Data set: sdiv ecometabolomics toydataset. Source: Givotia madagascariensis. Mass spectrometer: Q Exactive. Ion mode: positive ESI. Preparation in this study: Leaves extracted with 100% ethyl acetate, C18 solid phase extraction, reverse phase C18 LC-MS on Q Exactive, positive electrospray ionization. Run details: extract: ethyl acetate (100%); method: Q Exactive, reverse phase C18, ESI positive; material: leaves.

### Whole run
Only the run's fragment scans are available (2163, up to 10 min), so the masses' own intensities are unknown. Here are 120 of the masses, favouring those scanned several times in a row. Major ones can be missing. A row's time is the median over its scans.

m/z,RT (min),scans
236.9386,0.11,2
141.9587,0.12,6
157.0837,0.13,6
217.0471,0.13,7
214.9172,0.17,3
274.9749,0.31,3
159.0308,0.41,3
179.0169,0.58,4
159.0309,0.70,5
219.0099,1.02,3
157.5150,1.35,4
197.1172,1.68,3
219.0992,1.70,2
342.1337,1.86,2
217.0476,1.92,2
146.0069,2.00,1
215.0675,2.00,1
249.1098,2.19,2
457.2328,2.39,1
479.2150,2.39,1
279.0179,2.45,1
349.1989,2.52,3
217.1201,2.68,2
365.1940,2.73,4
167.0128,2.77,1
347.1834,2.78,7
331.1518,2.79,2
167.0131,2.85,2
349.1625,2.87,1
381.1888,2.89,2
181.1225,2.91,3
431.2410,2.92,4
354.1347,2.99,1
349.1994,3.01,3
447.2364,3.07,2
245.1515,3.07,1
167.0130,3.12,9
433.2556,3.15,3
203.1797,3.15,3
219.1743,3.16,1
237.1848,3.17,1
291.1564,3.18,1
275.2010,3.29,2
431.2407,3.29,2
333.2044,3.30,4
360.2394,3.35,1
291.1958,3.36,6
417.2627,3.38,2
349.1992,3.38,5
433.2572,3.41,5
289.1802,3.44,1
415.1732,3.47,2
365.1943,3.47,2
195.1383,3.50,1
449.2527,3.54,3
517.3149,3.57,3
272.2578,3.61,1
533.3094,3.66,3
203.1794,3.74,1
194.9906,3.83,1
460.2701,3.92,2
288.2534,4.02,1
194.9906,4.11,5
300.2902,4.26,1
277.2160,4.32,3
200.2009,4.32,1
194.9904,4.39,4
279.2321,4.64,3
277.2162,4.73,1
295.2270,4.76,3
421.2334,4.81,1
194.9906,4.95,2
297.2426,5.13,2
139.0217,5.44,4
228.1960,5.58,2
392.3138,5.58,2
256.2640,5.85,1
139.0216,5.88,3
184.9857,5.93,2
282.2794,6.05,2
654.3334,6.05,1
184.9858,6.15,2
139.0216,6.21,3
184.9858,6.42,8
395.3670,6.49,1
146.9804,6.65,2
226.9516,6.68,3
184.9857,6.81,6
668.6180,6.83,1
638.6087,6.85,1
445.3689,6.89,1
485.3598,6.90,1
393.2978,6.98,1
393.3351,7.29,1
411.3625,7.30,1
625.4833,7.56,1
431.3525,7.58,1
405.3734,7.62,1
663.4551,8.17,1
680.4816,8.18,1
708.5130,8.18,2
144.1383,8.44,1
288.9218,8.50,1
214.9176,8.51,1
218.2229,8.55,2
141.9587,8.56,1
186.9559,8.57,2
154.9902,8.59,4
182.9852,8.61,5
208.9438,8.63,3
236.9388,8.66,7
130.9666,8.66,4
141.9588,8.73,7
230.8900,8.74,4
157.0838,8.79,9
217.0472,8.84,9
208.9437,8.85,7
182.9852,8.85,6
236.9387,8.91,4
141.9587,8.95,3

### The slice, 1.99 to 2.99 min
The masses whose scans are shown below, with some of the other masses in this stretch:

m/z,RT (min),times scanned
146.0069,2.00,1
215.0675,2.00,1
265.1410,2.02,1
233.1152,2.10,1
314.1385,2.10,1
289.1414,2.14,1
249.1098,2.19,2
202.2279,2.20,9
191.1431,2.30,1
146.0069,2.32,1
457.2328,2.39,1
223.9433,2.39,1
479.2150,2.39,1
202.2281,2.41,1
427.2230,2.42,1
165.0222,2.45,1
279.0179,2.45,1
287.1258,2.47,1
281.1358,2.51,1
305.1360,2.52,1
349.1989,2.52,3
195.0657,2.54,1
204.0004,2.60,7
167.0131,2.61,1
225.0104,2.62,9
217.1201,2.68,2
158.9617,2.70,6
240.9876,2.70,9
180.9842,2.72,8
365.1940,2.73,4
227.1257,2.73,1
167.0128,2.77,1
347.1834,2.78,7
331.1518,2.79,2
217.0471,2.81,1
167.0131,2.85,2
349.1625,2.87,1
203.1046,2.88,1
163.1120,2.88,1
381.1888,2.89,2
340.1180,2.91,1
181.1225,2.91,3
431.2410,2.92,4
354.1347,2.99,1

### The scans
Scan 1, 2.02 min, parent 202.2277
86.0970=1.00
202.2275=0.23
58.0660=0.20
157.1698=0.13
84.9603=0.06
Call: Ion formula C11H28N3+; adduct and structure open.
Fragment ions:
  202.2275 = C11H28N3+ (precursor)
  157.1698 = C9H21N2+ (C2H7N lost)
  86.0970 = C5H12N+
  58.0660 = C3H8N+
Structure candidates for C11H27N3 [M+H]+, most likely first:
  2,6,10-Trimethyl-2,6,10-triazaundecane, CN(C)CCCN(C)CCCN(C)C, p=51%
  something else, p=49%

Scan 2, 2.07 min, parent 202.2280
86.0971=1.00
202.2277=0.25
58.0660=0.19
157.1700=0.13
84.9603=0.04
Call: Ion formula C11H28N3+; adduct and structure open.
Fragment ions:
  202.2277 = C11H28N3+ (precursor)
  157.1700 = C9H21N2+ (C2H7N lost)
  86.0971 = C5H12N+
  58.0660 = C3H8N+
Structure candidates for C11H27N3 [M+H]+, most likely first:
  2,6,10-Trimethyl-2,6,10-triazaundecane, CN(C)CCCN(C)CCCN(C)C, p=51%
  something else, p=49%

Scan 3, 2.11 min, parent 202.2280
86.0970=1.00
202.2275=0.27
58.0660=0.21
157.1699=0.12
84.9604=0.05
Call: Ion formula C11H28N3+; adduct and structure open.
Fragment ions:
  202.2275 = C11H28N3+ (precursor)
  157.1699 = C9H21N2+ (C2H7N lost)
  86.0970 = C5H12N+
  58.0660 = C3H8N+
Structure candidates for C11H27N3 [M+H]+, most likely first:
  2,6,10-Trimethyl-2,6,10-triazaundecane, CN(C)CCCN(C)CCCN(C)C, p=51%
  something else, p=49%

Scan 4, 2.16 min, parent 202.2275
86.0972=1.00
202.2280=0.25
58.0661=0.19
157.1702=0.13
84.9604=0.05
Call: Ion formula C11H28N3+; adduct and structure open. Class: Organonitrogen compounds.
Fragment ions:
  202.2280 = C11H28N3+ (precursor)
  157.1702 = C9H21N2+ (C2H7N lost)
  86.0972 = C5H12N+
  58.0661 = C3H8N+
Structure candidates for C11H27N3 [M+H]+, most likely first:
  2,6,10-Trimethyl-2,6,10-triazaundecane, CN(C)CCCN(C)CCCN(C)C, p=51%
  something else, p=49%

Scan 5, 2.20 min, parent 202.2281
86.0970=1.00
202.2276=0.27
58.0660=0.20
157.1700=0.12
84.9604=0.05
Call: Ion formula C11H28N3+; adduct and structure open.
Fragment ions:
  202.2276 = C11H28N3+ (precursor)
  157.1700 = C9H21N2+ (C2H7N lost)
  86.0970 = C5H12N+
  58.0660 = C3H8N+
Structure candidates for C11H27N3 [M+H]+, most likely first:
  2,6,10-Trimethyl-2,6,10-triazaundecane, CN(C)CCCN(C)CCCN(C)C, p=51%
  something else, p=49%

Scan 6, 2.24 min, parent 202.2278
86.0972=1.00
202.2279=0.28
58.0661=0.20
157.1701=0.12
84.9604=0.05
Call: Ion formula C11H28N3+; adduct and structure open. Class: Organonitrogen compounds.
Fragment ions:
  202.2279 = C11H28N3+ (precursor)
  157.1701 = C9H21N2+ (C2H7N lost)
  86.0972 = C5H12N+
  58.0661 = C3H8N+
Structure candidates for C11H27N3 [M+H]+, most likely first:
  2,6,10-Trimethyl-2,6,10-triazaundecane, CN(C)CCCN(C)CCCN(C)C, p=51%
  something else, p=49%

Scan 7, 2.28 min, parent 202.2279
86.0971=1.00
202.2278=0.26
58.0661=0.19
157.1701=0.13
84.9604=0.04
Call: Ion formula C11H28N3+; adduct and structure open.
Fragment ions:
  202.2278 = C11H28N3+ (precursor)
  157.1701 = C9H21N2+ (C2H7N lost)
  86.0971 = C5H12N+
  58.0661 = C3H8N+
Structure candidates for C11H27N3 [M+H]+, most likely first:
  2,6,10-Trimethyl-2,6,10-triazaundecane, CN(C)CCCN(C)CCCN(C)C, p=51%
  something else, p=49%

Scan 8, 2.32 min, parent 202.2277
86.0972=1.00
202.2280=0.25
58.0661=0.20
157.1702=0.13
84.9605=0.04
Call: Ion formula C11H28N3+; adduct and structure open. Class: Organonitrogen compounds.
Fragment ions:
  202.2280 = C11H28N3+ (precursor)
  157.1702 = C9H21N2+ (C2H7N lost)
  86.0972 = C5H12N+
  58.0661 = C3H8N+
Structure candidates for C11H27N3 [M+H]+, most likely first:
  2,6,10-Trimethyl-2,6,10-triazaundecane, CN(C)CCCN(C)CCCN(C)C, p=51%
  something else, p=49%

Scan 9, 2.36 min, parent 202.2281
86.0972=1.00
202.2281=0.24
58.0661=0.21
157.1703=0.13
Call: Ion formula C11H28N3+; adduct and structure open. Class: Organonitrogen compounds.
Fragment ions:
  202.2281 = C11H28N3+ (precursor)
  157.1703 = C9H21N2+ (C2H7N lost)
  86.0972 = C5H12N+
  58.0661 = C3H8N+
Structure candidates for C11H27N3 [M+H]+, most likely first:
  2,6,10-Trimethyl-2,6,10-triazaundecane, CN(C)CCCN(C)CCCN(C)C, p=51%
  something else, p=49%

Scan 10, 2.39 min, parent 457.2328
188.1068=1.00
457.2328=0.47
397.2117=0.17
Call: [M+H]+ of Vindoline (C25H32N2O6); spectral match. CCC12C=CCN3CCC4(c5ccc(OC)cc5N(C)C4C(O)(C(=O)OC)C1OC(C)=O)C32.
Fragment ions:
  457.2328 = C25H33N2O6+ (precursor)
  188.1068 = C12H14NO+

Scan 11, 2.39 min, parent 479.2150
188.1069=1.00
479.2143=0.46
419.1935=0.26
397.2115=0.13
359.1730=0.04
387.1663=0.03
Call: Comes out with scan 10, and the two masses fit one molecule, C25H32N2O6, as [M+H]+ there and [M+Na]+ here. [M+Na]+, C25H32N2O6, CCC12C=CCN3CCC4(c5ccc(OC)cc5N(C)C4C(O)(C(=O)OC)C1OC(C)=O)C32, Vindoline [level 2].
Fragment ions:
  479.2143 = C25H32N2NaO6+ (precursor)
  397.2115 = C21H30N2NaO4+ (C4H2O2 lost)
  359.1730 = C21H24N2NaO2+
  188.1069 = C12H14NO+

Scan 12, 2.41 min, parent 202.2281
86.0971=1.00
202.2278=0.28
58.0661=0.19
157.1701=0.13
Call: Ion formula C11H28N3+; adduct and structure open.
Fragment ions:
  202.2278 = C11H28N3+ (precursor)
  157.1701 = C9H21N2+ (C2H7N lost)
  86.0971 = C5H12N+
  58.0661 = C3H8N+
Structure candidates for C11H27N3 [M+H]+, most likely first:
  2,6,10-Trimethyl-2,6,10-triazaundecane, CN(C)CCCN(C)CCCN(C)C, p=51%
  something else, p=49%

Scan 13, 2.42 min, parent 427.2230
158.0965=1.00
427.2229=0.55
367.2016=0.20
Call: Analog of Vindoline (CCC12C=CCN3CCC4(c5ccc(OC)cc5N(C)C4C(O)(C(=O)OC)C1OC(C)=O)C32); mass difference -30.0106, -CH2O. That gives C24H30N2O5 ([M+H]+).
Fragment ions:
  427.2229 = C24H31N2O5+ (precursor)
  367.2016 = C22H27N2O3+ (C2H4O2 lost)
  158.0965 = C11H12N+

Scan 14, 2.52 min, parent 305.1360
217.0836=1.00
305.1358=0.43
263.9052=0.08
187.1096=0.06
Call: C15H22NaO5+; most likely C15H22O5 as [M+Na]+. No structure assigned.
Fragment ions:
  305.1358 = C15H22NaO5+ (precursor)
  217.0836 = C11H14NaO3+ (C4H8O2 lost)
  187.1096 = C11H16NaO+
Structure candidates for C15H22O5 [M+Na]+, most likely first:
  artemisinin, CC1CCC2C(C)C(=O)OC3OC4(C)CCC1C32OO4, p=13%
  something else, p=87%

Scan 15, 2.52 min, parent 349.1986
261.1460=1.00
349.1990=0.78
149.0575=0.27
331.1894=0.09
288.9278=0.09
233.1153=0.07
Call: C18H30NaO5+; most likely C18H30O5 as [M+Na]+. No structure assigned.
Fragment ions:
  349.1990 = C18H30NaO5+ (precursor)
  331.1894 = C18H28NaO4+ (H2O lost)
  261.1460 = C14H22NaO3+ (C4H8O2 lost)
  233.1153 = C12H18NaO3+
  149.0575 = C7H10NaO2+

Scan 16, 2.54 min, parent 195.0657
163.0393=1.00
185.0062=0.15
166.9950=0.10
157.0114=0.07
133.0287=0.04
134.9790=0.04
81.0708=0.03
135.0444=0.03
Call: [M+H]+ of C10H10O4, probably Dimethyl phthalate, COC(=O)c1ccccc1C(=O)OC.
Fragment ions:
  163.0393 = C9H7O3+ (CH4O lost)
  133.0287 = C8H5O2+ (C2H6O2 lost)
Structure candidates for C10H10O4 [M+H]+, most likely first:
  Dimethyl phthalate, COC(=O)c1ccccc1C(=O)OC, p=72%
  something else, p=28%

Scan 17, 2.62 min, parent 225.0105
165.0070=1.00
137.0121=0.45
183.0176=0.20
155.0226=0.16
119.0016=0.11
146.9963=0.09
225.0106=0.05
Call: Best ion formula, uncertain: C7H10KN2O2S+.
Fragment ions:
  225.0106 = C7H10KN2O2S+ (precursor)
  165.0070 = C5H6KN2O2+ (C2H4S lost)
  155.0226 = C4H8KN2O2+ (C3H2S lost)
  146.9963 = C5H4KN2O+ (C2H6OS lost)
  137.0121 = C4H6KN2O+ (C3H4OS lost)
  119.0016 = C4H4KN2+

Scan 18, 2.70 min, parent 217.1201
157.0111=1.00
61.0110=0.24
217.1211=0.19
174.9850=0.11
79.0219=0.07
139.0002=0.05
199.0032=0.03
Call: Ion formula C12H18NaO2+; adduct and structure open. This ion alone may not settle the call. Some main peaks are unassigned, so the spectrum may be mixed.

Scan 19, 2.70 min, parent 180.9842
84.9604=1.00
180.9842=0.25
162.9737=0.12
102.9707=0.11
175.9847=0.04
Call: Likely inorganic or metal-containing ion.

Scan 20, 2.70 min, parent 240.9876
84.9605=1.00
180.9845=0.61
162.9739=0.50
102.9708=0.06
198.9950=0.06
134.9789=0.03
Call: Likely inorganic or metal-containing ion.

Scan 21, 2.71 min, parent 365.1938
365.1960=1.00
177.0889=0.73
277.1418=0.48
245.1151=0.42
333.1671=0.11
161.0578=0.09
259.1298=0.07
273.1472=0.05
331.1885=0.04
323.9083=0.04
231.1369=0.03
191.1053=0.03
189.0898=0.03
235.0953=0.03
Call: C18H30NaO6+; most likely C18H30O6 as [M+Na]+. No structure assigned. A better scan would help confirm this.
Fragment ions:
  365.1960 = C18H30NaO6+ (precursor)
  333.1671 = C17H26NaO5+ (CH4O lost)
  277.1418 = C14H22NaO4+ (C4H8O2 lost)
  273.1472 = C15H22NaO3+ (C3H8O3 lost)
  245.1151 = C13H18NaO3+
  231.1369 = C13H20NaO2+
  177.0889 = C9H14NaO2+
  161.0578 = C8H10NaO2+

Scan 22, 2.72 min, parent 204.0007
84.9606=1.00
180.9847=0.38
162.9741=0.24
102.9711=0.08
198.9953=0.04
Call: Likely inorganic or metal-containing ion.

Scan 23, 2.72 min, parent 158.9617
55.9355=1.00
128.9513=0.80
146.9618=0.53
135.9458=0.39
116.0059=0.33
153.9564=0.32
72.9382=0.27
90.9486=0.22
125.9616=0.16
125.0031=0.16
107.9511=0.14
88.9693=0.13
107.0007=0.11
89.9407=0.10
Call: Likely salt cluster ion. A better scan would help confirm this.

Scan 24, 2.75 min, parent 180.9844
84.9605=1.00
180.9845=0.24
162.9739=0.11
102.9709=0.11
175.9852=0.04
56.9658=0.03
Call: Likely inorganic or metal-containing ion.

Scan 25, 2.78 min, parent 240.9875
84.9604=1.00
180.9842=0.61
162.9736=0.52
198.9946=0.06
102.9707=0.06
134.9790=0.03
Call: Likely inorganic or metal-containing ion.

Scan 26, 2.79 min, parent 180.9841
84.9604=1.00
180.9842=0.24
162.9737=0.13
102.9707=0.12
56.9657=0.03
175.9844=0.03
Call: Likely inorganic or metal-containing ion.

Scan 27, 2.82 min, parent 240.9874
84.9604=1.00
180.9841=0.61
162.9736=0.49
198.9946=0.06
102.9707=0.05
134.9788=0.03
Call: Likely inorganic or metal-containing ion.

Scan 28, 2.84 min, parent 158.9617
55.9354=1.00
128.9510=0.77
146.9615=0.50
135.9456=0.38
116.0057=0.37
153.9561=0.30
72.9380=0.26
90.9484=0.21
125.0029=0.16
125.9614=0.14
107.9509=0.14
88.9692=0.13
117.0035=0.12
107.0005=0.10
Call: Likely salt cluster ion. A better scan would help confirm this.

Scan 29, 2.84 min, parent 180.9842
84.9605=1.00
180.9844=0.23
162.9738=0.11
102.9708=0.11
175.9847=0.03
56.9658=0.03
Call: Likely inorganic or metal-containing ion.

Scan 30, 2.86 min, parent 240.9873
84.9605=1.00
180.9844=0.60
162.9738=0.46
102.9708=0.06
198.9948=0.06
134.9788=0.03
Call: Likely inorganic or metal-containing ion.

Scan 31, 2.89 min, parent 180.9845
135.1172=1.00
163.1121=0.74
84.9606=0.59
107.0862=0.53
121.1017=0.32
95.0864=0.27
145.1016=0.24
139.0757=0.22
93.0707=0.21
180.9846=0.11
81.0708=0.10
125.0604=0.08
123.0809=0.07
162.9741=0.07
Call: Likely inorganic or metal-containing ion. A better scan would help confirm this.

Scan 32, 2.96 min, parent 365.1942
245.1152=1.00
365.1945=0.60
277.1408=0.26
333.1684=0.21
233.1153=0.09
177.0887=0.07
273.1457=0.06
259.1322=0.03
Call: C18H30NaO6+; most likely C18H30O6 as [M+Na]+. No structure assigned. A better scan would help confirm this.
Fragment ions:
  365.1945 = C18H30NaO6+ (precursor)
  333.1684 = C17H26NaO5+ (CH4O lost)
  277.1408 = C14H22NaO4+ (C4H8O2 lost)
  245.1152 = C13H18NaO3+
  233.1153 = C12H18NaO3+
  177.0887 = C9H14NaO2+

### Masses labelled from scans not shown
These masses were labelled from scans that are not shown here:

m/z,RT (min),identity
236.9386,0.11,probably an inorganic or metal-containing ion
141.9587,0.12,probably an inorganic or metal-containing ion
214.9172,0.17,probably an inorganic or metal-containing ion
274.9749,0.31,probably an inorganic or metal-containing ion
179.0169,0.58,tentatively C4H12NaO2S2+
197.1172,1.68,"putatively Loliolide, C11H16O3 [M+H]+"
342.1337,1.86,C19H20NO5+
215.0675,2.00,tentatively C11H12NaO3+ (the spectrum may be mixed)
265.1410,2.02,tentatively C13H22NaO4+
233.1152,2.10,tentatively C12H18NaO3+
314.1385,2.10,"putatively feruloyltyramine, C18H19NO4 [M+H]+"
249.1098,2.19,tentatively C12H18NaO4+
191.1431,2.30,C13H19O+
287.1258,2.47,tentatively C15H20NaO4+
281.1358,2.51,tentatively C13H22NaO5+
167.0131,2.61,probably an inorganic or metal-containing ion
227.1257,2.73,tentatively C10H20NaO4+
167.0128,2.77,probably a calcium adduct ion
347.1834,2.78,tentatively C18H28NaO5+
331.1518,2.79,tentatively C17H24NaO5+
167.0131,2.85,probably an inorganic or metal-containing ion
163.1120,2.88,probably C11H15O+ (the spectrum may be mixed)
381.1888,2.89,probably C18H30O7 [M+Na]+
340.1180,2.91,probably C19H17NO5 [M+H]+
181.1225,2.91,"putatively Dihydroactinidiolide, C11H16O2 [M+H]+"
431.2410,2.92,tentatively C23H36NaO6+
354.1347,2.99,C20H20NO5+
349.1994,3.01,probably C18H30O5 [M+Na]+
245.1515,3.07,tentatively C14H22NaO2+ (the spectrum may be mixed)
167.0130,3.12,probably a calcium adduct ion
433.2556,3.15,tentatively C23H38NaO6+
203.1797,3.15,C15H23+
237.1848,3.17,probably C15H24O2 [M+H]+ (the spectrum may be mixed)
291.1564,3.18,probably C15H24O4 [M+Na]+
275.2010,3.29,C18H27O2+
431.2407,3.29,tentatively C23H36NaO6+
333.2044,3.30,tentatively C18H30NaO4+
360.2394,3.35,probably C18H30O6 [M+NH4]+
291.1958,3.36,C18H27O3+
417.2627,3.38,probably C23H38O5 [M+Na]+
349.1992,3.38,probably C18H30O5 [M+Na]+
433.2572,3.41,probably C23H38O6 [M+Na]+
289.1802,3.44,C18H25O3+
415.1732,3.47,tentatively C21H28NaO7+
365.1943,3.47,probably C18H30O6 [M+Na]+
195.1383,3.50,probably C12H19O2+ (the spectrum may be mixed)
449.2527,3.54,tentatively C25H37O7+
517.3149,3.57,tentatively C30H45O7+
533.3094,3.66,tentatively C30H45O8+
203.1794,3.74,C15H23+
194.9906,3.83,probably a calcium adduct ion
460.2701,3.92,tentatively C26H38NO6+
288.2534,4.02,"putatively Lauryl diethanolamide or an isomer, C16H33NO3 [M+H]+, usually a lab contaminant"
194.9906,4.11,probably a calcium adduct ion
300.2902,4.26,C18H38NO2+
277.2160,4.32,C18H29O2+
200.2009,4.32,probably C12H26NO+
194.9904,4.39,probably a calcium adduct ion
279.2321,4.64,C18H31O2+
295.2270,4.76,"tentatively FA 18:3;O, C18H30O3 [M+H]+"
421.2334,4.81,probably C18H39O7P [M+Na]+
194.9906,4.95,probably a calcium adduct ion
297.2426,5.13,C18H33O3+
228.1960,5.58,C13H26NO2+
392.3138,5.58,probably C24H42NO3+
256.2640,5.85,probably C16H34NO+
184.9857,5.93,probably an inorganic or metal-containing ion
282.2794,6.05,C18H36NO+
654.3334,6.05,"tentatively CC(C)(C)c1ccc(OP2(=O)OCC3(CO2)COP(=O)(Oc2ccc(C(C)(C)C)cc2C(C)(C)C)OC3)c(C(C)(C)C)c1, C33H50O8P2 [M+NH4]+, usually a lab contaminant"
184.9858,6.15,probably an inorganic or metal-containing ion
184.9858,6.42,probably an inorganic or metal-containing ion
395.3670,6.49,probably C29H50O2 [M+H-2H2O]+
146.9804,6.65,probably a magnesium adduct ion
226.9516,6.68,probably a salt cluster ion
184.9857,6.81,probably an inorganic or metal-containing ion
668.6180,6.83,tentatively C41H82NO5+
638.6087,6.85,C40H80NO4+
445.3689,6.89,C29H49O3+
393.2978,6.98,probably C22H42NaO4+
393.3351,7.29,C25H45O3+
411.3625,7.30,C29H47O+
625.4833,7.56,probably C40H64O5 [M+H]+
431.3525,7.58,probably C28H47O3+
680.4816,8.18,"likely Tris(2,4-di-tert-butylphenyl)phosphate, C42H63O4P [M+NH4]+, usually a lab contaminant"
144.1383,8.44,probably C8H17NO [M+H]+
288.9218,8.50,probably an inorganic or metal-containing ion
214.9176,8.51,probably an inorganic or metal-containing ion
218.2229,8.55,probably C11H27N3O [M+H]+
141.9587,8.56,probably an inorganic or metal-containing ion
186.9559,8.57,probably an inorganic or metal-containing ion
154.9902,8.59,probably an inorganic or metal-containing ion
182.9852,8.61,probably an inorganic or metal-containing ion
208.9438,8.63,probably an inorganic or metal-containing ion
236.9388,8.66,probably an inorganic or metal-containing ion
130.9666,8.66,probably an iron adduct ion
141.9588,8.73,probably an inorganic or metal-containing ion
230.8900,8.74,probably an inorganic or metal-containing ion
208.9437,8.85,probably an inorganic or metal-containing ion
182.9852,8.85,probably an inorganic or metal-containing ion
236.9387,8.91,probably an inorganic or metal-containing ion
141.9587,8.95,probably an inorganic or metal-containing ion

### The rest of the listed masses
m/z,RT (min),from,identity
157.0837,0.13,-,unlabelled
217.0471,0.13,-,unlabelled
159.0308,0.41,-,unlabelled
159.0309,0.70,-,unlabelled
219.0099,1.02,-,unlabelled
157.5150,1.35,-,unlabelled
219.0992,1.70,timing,probably [M+Na]+ of the molecule that gives 197.1172 (putatively Loliolide)
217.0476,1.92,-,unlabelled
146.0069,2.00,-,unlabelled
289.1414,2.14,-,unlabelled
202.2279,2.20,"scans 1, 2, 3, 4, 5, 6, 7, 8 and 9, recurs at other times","C11H28N3+ (perhaps background, or a peak's tail)"
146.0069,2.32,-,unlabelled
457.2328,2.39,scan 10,"putatively Vindoline, C25H32N2O6 [M+H]+"
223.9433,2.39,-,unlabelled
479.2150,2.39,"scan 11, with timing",probably [M+Na]+ of the molecule that gives 457.2328 (putatively Vindoline)
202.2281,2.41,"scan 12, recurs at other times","C11H28N3+ (perhaps background, or a peak's tail)"
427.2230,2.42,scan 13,probably C24H30N2O5 [M+H]+
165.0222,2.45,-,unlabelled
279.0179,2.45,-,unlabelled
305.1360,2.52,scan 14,probably C15H22O5 [M+Na]+
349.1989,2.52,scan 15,probably C18H30O5 [M+Na]+
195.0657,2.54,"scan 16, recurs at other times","likely Dimethyl phthalate, C10H10O4 [M+H]+, usually a lab contaminant (perhaps background, or a peak's tail)"
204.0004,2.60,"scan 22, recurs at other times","probably an inorganic or metal-containing ion (perhaps background, or a peak's tail)"
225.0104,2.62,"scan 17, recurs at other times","tentatively C7H10KN2O2S+ (perhaps background, or a peak's tail)"
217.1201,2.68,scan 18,probably C12H18NaO2+ (the spectrum may be mixed)
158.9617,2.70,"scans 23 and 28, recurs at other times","probably a salt cluster ion (perhaps background, or a peak's tail)"
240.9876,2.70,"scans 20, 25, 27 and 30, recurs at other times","probably an inorganic or metal-containing ion (perhaps background, or a peak's tail)"
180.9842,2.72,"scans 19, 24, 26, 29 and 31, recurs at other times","probably an inorganic or metal-containing ion (perhaps background, or a peak's tail)"
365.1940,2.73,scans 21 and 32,probably C18H30O6 [M+Na]+
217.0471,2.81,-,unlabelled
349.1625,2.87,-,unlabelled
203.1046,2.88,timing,probably [M+Na]+ of the molecule that gives 181.1225 (putatively Dihydroactinidiolide)
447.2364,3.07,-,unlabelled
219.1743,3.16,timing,probably [M+H-H2O]+ of the molecule that gives 237.1848 (C15H24O2)
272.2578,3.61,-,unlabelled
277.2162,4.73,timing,probably [M+H-H2O]+ of the molecule that gives 295.2270 (tentatively FA 18:3;O)
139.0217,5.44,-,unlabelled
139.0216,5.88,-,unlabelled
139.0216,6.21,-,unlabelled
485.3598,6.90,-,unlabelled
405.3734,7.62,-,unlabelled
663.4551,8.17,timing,"probably [M+H]+ of the molecule that gives 680.4816 (likely Tris(2,4-di-tert-butylphenyl)phosphate), usually a lab contaminant"
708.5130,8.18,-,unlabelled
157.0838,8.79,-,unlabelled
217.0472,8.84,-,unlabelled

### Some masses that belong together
- At 1.68 min, 2 masses probably come from one molecule, putatively Loliolide (C11H16O3): 197.1172 [M+H]+ and 219.0992 [M+Na]+.
- At 2.39 min, 2 masses probably come from one molecule, putatively Vindoline (C25H32N2O6): 457.2328 [M+H]+ and 479.2150 [M+Na]+.
- At 2.91 min, 2 masses probably come from one molecule, putatively Dihydroactinidiolide (C11H16O2): 181.1225 [M+H]+ and 203.1046 [M+Na]+.
- At 3.17 min, 2 masses probably come from one molecule, C15H24O2: 237.1848 [M+H]+ and 219.1743 [M+H-H2O]+.
- At 4.76 min, 2 masses probably come from one molecule, tentatively FA 18:3;O (C18H30O3): 295.2270 [M+H]+ and 277.2162 [M+H-H2O]+.
- At 8.18 min, 2 masses probably come from one molecule, likely Tris(2,4-di-tert-butylphenyl)phosphate (C42H63O4P), usually a lab contaminant: 680.4816 [M+NH4]+ and 663.4551 [M+H]+.